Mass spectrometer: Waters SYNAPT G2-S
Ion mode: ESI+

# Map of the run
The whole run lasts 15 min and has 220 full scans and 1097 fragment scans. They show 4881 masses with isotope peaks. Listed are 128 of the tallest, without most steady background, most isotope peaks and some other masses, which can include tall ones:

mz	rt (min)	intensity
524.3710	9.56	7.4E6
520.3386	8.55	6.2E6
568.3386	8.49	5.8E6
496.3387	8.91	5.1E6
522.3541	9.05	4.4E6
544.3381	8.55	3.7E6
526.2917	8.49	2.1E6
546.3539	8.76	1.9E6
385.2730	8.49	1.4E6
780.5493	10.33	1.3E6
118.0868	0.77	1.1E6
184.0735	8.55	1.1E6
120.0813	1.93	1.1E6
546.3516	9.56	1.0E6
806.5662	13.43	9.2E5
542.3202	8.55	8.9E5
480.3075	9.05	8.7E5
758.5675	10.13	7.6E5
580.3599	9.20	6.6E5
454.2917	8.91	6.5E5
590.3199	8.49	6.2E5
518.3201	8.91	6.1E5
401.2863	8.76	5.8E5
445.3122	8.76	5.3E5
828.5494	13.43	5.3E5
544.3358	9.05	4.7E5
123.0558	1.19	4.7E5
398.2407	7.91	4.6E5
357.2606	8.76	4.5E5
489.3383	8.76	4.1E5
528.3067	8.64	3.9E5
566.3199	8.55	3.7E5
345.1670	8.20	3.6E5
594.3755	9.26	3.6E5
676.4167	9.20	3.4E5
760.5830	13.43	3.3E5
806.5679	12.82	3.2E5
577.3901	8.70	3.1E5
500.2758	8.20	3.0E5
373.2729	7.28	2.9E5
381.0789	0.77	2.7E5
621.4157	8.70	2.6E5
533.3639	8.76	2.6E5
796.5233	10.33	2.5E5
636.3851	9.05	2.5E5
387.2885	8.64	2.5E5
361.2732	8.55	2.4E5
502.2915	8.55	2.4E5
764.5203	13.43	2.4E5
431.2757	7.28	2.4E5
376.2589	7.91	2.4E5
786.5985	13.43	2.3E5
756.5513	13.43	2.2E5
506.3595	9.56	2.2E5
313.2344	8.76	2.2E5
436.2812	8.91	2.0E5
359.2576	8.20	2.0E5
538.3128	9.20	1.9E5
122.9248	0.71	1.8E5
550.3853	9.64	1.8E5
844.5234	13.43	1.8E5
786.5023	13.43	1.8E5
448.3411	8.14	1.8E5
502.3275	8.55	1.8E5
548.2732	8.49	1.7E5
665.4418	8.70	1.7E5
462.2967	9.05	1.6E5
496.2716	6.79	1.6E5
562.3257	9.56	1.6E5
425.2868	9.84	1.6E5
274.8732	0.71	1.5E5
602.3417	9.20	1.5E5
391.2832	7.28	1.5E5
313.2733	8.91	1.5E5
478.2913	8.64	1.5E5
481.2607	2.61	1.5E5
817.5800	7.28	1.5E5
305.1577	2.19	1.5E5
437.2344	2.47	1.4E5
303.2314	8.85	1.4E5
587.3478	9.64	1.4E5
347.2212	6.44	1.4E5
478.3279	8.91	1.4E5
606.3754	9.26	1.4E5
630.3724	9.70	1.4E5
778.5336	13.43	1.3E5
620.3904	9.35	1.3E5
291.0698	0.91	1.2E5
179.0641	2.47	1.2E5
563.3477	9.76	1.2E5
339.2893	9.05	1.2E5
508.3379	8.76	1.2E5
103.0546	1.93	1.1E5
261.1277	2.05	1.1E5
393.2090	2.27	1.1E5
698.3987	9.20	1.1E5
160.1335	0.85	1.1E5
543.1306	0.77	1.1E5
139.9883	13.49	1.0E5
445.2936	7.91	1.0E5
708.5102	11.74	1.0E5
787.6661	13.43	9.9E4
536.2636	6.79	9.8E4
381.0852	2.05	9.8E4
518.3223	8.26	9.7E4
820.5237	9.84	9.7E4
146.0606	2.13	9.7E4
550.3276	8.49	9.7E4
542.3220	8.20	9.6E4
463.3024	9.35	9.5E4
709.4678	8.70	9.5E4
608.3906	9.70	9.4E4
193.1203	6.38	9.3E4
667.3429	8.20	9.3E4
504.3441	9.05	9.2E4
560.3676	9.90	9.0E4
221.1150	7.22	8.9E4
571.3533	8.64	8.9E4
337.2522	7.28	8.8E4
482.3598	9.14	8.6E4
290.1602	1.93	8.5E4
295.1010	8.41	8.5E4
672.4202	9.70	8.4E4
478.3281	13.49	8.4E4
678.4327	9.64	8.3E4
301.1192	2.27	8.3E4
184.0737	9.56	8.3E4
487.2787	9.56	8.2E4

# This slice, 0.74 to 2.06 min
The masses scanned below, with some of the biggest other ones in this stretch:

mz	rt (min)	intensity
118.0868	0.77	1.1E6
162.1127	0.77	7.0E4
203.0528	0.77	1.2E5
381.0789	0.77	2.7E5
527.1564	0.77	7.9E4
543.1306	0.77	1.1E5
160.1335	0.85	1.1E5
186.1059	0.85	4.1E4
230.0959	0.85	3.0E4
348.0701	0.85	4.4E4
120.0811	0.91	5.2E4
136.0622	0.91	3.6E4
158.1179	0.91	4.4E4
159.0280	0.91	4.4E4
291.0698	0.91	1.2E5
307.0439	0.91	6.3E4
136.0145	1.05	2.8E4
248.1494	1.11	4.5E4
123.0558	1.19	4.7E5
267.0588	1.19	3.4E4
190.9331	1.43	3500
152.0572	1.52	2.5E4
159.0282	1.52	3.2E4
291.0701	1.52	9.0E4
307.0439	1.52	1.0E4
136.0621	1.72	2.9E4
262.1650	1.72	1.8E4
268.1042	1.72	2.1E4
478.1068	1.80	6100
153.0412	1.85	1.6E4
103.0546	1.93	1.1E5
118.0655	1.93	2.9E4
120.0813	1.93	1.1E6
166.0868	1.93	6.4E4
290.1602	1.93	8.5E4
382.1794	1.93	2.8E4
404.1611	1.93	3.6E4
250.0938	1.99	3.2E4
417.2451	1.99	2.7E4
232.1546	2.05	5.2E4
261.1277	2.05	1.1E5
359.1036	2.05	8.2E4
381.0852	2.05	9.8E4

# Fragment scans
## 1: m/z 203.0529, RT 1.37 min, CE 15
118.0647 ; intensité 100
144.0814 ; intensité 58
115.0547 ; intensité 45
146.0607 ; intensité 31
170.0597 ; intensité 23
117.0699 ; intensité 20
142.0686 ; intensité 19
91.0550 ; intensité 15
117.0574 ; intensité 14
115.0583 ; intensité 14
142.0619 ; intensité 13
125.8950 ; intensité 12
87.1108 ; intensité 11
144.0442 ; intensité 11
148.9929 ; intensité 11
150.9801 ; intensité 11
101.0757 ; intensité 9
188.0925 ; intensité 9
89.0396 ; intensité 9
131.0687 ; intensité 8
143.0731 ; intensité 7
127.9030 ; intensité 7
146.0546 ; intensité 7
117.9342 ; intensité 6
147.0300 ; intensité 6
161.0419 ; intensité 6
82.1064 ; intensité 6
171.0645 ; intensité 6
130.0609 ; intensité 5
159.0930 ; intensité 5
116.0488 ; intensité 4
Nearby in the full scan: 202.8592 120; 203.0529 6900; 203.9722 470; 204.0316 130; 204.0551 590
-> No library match. Formula: undetermined.

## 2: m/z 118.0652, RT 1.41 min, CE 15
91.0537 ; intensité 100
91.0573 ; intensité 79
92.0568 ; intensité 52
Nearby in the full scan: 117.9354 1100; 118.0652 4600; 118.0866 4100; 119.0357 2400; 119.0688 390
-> Composition C8H8N+; not identified further. Possibly formed in the source. The spectrum may be mixed.

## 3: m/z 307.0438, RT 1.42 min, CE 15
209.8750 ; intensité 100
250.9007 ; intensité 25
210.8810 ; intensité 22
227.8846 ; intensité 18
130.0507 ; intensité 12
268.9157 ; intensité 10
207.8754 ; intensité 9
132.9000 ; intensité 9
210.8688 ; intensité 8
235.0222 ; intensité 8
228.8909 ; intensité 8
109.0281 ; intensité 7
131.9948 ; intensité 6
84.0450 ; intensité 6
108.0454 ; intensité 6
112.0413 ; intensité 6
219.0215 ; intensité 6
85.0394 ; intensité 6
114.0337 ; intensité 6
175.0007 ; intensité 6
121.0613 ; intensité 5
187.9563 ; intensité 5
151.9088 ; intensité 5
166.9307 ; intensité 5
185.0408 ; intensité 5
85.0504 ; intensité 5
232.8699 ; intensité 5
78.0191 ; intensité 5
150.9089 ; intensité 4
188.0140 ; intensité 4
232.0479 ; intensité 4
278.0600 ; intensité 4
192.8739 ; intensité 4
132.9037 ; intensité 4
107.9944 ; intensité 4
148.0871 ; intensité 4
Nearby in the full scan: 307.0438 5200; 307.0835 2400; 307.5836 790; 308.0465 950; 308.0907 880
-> Tentative composition C10H12KN4O5+. Another ion of the same compound would help confirm this. Much of the strong signal is not assigned to this ion.

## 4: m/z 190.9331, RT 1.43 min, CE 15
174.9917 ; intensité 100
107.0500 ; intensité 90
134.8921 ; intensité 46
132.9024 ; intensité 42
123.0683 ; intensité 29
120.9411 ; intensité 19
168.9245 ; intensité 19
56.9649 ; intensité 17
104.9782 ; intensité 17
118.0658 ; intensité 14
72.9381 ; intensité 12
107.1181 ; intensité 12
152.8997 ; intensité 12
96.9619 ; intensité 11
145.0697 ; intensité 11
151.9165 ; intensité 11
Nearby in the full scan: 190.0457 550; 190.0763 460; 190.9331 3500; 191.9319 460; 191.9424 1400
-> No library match. Formula: undetermined.

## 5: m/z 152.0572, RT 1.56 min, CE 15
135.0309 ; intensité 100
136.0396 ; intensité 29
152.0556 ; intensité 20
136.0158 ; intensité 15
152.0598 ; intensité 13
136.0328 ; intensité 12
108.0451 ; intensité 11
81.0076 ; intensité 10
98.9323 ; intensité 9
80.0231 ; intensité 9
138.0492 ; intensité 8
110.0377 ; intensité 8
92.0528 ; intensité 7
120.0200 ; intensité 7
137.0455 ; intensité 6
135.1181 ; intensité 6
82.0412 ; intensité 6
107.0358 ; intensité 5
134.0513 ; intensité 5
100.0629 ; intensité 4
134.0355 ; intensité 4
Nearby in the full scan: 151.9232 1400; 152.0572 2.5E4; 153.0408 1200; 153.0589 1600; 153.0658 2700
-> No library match. Formula: undetermined. Neutral losses: NH3 to 135.0309.

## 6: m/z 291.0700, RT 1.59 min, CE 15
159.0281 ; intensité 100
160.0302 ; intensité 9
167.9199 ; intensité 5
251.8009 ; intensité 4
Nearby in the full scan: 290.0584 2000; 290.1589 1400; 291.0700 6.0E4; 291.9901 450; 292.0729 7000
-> [M+Na]+ of C10H12N4O5, probably Inosine, O=c1nc[nH]c2c1ncn2C1OC(CO)C(O)C1O. Likely class: Purine nucleosides. Another ion of the same compound would help confirm this.
Fragment ions:
  159.0281: C5H4N4NaO+ (C5H8O4 lost)

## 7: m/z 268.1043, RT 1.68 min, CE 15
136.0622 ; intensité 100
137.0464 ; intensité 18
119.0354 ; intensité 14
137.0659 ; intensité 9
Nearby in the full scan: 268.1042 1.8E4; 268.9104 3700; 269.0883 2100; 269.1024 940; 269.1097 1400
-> Adenosine, Nc1ncnc2c1ncn2C1OC(CO)C(O)C1O; C10H13N5O4, [M+H]+. No standard was run.
Candidates for C10H13N5O4 [M+H]+, with the chance of each:
  Adenosine, Nc1ncnc2c1ncn2C1OC(CO)C(O)C1O, p=92%
  not listed, p=8%
Fragment ions:
  137.0464: C5H5N4O+ (C5H9NO3 lost)
  136.0622: C5H6N5+ protonated adenine
  119.0354: C5H3N4+ (C5H11NO4 lost)

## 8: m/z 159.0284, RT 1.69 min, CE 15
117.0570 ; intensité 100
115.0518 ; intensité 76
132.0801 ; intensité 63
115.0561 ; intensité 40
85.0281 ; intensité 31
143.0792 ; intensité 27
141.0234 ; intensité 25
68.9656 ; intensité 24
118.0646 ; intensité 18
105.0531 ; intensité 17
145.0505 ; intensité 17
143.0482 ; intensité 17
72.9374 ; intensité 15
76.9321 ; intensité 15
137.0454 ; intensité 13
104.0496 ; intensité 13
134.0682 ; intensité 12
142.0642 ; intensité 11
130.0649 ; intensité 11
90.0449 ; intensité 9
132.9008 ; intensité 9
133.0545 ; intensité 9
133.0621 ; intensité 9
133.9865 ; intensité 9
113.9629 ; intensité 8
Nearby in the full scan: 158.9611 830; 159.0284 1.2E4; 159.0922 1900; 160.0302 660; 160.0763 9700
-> Comes out with scan 6, whose fragments include this mass, so it may be a piece formed before the scan. Without that clue: Tentative composition C6H7O5+. Much of the strong signal is not assigned to this ion.

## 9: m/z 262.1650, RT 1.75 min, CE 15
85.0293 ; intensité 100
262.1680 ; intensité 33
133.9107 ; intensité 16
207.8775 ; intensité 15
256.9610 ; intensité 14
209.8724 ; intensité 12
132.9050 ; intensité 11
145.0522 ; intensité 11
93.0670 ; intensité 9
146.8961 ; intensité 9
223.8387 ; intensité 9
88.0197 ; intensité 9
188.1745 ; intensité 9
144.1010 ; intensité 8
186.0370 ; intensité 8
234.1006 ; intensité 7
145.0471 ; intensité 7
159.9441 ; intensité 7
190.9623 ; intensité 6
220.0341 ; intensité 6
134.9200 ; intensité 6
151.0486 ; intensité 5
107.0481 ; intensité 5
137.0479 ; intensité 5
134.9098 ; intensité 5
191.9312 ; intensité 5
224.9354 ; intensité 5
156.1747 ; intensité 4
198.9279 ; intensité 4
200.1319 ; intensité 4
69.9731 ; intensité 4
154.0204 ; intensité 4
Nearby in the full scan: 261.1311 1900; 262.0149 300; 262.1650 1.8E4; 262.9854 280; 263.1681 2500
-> [M+H]+ of CAR 5:0;O, C12H23NO5 (rule-based lipid annotation).
Fragment ions:
  262.1680: precursor
  156.1747: C10H22N+ (C2H2O5 lost)
  85.0293: C4H5O2+ (C8H19NO3 lost)

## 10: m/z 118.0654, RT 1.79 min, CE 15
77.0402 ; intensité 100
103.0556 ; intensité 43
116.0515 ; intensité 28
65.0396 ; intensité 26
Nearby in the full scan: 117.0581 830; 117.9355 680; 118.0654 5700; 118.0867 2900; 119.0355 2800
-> Tentative composition C8H8N+. This scan alone may not settle the call.

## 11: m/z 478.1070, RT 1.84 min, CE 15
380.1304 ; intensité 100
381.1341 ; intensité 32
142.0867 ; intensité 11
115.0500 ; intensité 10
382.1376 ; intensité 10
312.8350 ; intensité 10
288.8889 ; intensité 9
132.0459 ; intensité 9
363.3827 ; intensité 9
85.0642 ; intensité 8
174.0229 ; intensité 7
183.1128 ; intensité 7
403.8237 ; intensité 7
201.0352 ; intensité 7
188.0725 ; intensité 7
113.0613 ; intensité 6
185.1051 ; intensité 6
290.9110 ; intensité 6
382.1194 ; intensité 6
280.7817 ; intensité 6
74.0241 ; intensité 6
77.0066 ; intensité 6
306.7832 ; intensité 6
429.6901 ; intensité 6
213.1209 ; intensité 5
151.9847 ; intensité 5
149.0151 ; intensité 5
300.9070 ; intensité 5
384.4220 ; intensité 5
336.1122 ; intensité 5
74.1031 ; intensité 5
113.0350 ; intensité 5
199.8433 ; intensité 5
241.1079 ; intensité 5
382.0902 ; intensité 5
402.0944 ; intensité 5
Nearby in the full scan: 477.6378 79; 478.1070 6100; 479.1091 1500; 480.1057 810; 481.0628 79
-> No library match. Formula: undetermined.

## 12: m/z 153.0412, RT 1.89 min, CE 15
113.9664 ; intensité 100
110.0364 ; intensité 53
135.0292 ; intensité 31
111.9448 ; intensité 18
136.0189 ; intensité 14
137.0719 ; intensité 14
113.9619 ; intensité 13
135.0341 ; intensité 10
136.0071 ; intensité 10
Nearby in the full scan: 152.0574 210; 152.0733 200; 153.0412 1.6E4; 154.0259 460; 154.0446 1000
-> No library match. Formula: undetermined. Neutral losses: HNCO to 110.0364.

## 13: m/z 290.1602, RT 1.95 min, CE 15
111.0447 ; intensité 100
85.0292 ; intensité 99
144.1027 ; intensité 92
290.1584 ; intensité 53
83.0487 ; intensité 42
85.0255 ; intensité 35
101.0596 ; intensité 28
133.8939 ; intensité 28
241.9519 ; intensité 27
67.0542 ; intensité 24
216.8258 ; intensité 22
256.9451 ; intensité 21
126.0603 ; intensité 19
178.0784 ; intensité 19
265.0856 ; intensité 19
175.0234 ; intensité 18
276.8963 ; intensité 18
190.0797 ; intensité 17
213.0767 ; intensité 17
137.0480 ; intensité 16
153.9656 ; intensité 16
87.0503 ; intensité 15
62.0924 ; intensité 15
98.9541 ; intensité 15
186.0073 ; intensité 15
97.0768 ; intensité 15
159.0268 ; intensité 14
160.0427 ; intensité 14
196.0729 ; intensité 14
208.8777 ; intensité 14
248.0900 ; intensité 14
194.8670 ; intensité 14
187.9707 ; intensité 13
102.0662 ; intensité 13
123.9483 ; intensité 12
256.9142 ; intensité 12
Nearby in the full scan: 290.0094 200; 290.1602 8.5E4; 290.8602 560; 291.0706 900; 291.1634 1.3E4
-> Level 3: CAR 6:1;O2 | C13H23NO6 | [M+H]+.
Fragment ions:
  290.1584: precursor
  213.0767: C10H13O5+
  196.0729: C10H12O4+•
  175.0234: C6H7O6+ (C7H17N lost)
  144.1027: C7H14NO2+ (C6H10O4 lost)
  137.0480: C7H7NO2+•
  111.0447: C6H7O2+ (C7H17NO4 lost)
  101.0596: C5H9O2+ (C8H15NO4 lost)
  85.0292: C4H5O2+
  83.0487: C5H7O+
  67.0542: C5H7+

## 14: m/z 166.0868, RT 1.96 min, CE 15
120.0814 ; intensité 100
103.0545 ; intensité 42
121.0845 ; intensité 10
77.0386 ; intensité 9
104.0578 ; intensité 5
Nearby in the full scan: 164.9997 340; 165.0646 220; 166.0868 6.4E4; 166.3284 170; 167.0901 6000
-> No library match. Formula: undetermined. Neutral losses: CH2O2 to 120.0814.

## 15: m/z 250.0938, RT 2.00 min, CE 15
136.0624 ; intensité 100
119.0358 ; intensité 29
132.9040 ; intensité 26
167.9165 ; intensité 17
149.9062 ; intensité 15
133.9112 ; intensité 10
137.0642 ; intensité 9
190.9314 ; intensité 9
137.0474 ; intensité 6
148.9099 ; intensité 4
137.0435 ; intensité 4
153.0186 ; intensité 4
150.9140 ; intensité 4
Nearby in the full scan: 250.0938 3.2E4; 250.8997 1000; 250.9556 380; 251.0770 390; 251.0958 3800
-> Tentative composition C10H12N5O3+. This scan alone may not settle the call.
Fragment ions:
  136.0624: C5H6N5+ (C5H6O3 lost)
  119.0358: C5H3N4+ (C5H9NO3 lost)

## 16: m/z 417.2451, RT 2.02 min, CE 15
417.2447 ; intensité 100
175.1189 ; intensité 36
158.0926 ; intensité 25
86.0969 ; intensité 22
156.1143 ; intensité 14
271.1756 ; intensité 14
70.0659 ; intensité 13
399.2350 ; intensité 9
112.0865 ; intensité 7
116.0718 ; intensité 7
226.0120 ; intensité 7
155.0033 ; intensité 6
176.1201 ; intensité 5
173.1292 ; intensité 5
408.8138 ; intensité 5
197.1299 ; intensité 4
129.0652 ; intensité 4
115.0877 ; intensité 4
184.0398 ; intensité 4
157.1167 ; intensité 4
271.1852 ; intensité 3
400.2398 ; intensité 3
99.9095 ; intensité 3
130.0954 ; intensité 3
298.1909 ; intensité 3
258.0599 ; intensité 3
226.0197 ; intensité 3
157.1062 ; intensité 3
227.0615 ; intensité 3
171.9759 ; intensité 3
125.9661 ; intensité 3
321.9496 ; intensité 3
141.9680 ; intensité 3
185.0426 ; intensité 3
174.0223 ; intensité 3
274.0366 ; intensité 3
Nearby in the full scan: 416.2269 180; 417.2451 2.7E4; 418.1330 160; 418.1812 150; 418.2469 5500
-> Ion C17H33N6O6+, likely [M+H]+ of C17H32N6O6; structure open. Likely class: Polypeptides.
Fragment ions:
  417.2447: precursor
  399.2350: C17H31N6O5+ (H2O lost)
  197.1299: C10H17N2O2+
  184.0398: C11H6NO2+
  175.1189: C6H15N4O2+
  173.1292: C8H17N2O2+
  158.0926: C6H12N3O2+
  156.1143: C7H14N3O+
  116.0718: C5H10NO2+
  115.0877: C5H11N2O+
  112.0865: C5H10N3+
  86.0969: C5H12N+
  70.0659: C4H8N+

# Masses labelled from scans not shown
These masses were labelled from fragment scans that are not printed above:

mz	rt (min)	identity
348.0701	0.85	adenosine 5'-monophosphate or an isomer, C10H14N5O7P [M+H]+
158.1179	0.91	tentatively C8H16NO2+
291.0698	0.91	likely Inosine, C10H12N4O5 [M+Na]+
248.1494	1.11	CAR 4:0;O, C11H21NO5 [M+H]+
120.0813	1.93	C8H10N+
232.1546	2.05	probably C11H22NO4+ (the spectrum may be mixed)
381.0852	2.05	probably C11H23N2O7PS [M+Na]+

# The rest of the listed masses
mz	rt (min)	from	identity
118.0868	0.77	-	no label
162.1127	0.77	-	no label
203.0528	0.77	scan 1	no label
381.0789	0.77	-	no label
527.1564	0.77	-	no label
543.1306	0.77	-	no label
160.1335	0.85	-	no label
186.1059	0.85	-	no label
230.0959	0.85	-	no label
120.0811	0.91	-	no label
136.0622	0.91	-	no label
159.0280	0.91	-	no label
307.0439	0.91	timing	probably [M+K]+ of the molecule that gives 291.0698 (likely Inosine)
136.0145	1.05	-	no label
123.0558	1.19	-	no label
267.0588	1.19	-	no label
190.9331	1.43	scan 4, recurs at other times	no label (perhaps background, or a peak's tail)
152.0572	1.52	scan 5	no label
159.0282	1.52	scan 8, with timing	C6H7O5+, probably an in-source fragment of the molecule that gives 291.0701 (likely Inosine)
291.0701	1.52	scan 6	likely Inosine, C10H12N4O5 [M+Na]+
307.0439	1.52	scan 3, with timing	probably [M+K]+ of the molecule that gives 291.0701 (likely Inosine)
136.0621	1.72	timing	probably an in-source fragment of the molecule that gives 268.1042 (Adenosine)
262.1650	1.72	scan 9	CAR 5:0;O, C12H23NO5 [M+H]+
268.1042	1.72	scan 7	Adenosine, C10H13N5O4 [M+H]+
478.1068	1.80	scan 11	no label
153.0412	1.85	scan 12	no label
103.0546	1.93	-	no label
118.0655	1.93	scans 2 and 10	probably C8H8N+ (the spectrum may be mixed)
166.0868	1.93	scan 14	no label
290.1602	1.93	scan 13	CAR 6:1;O2, C13H23NO6 [M+H]+
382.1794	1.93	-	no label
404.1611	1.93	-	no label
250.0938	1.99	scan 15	tentatively C10H12N5O3+
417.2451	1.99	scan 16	probably C17H32N6O6 [M+H]+
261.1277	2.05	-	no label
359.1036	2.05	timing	probably [M+H]+ of the molecule that gives 381.0852 (C11H23N2O7PS)

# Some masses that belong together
- At 0.91 min, 2 masses probably come from one molecule, likely Inosine (C10H12N4O5): 291.0698 [M+Na]+ and 307.0439 [M+K]+.
- At 1.52 min, 3 masses probably come from one molecule, likely Inosine (C10H12N4O5): 291.0701 [M+Na]+, 307.0439 [M+K]+ and 159.0282 fragment.
- At 1.72 min, 2 masses probably come from one molecule, Adenosine (C10H13N5O4): 268.1042 [M+H]+ and 136.0621 fragment.
- At 2.05 min, 2 masses probably come from one molecule, C11H23N2O7PS: 381.0852 [M+Na]+ and 359.1036 [M+H]+.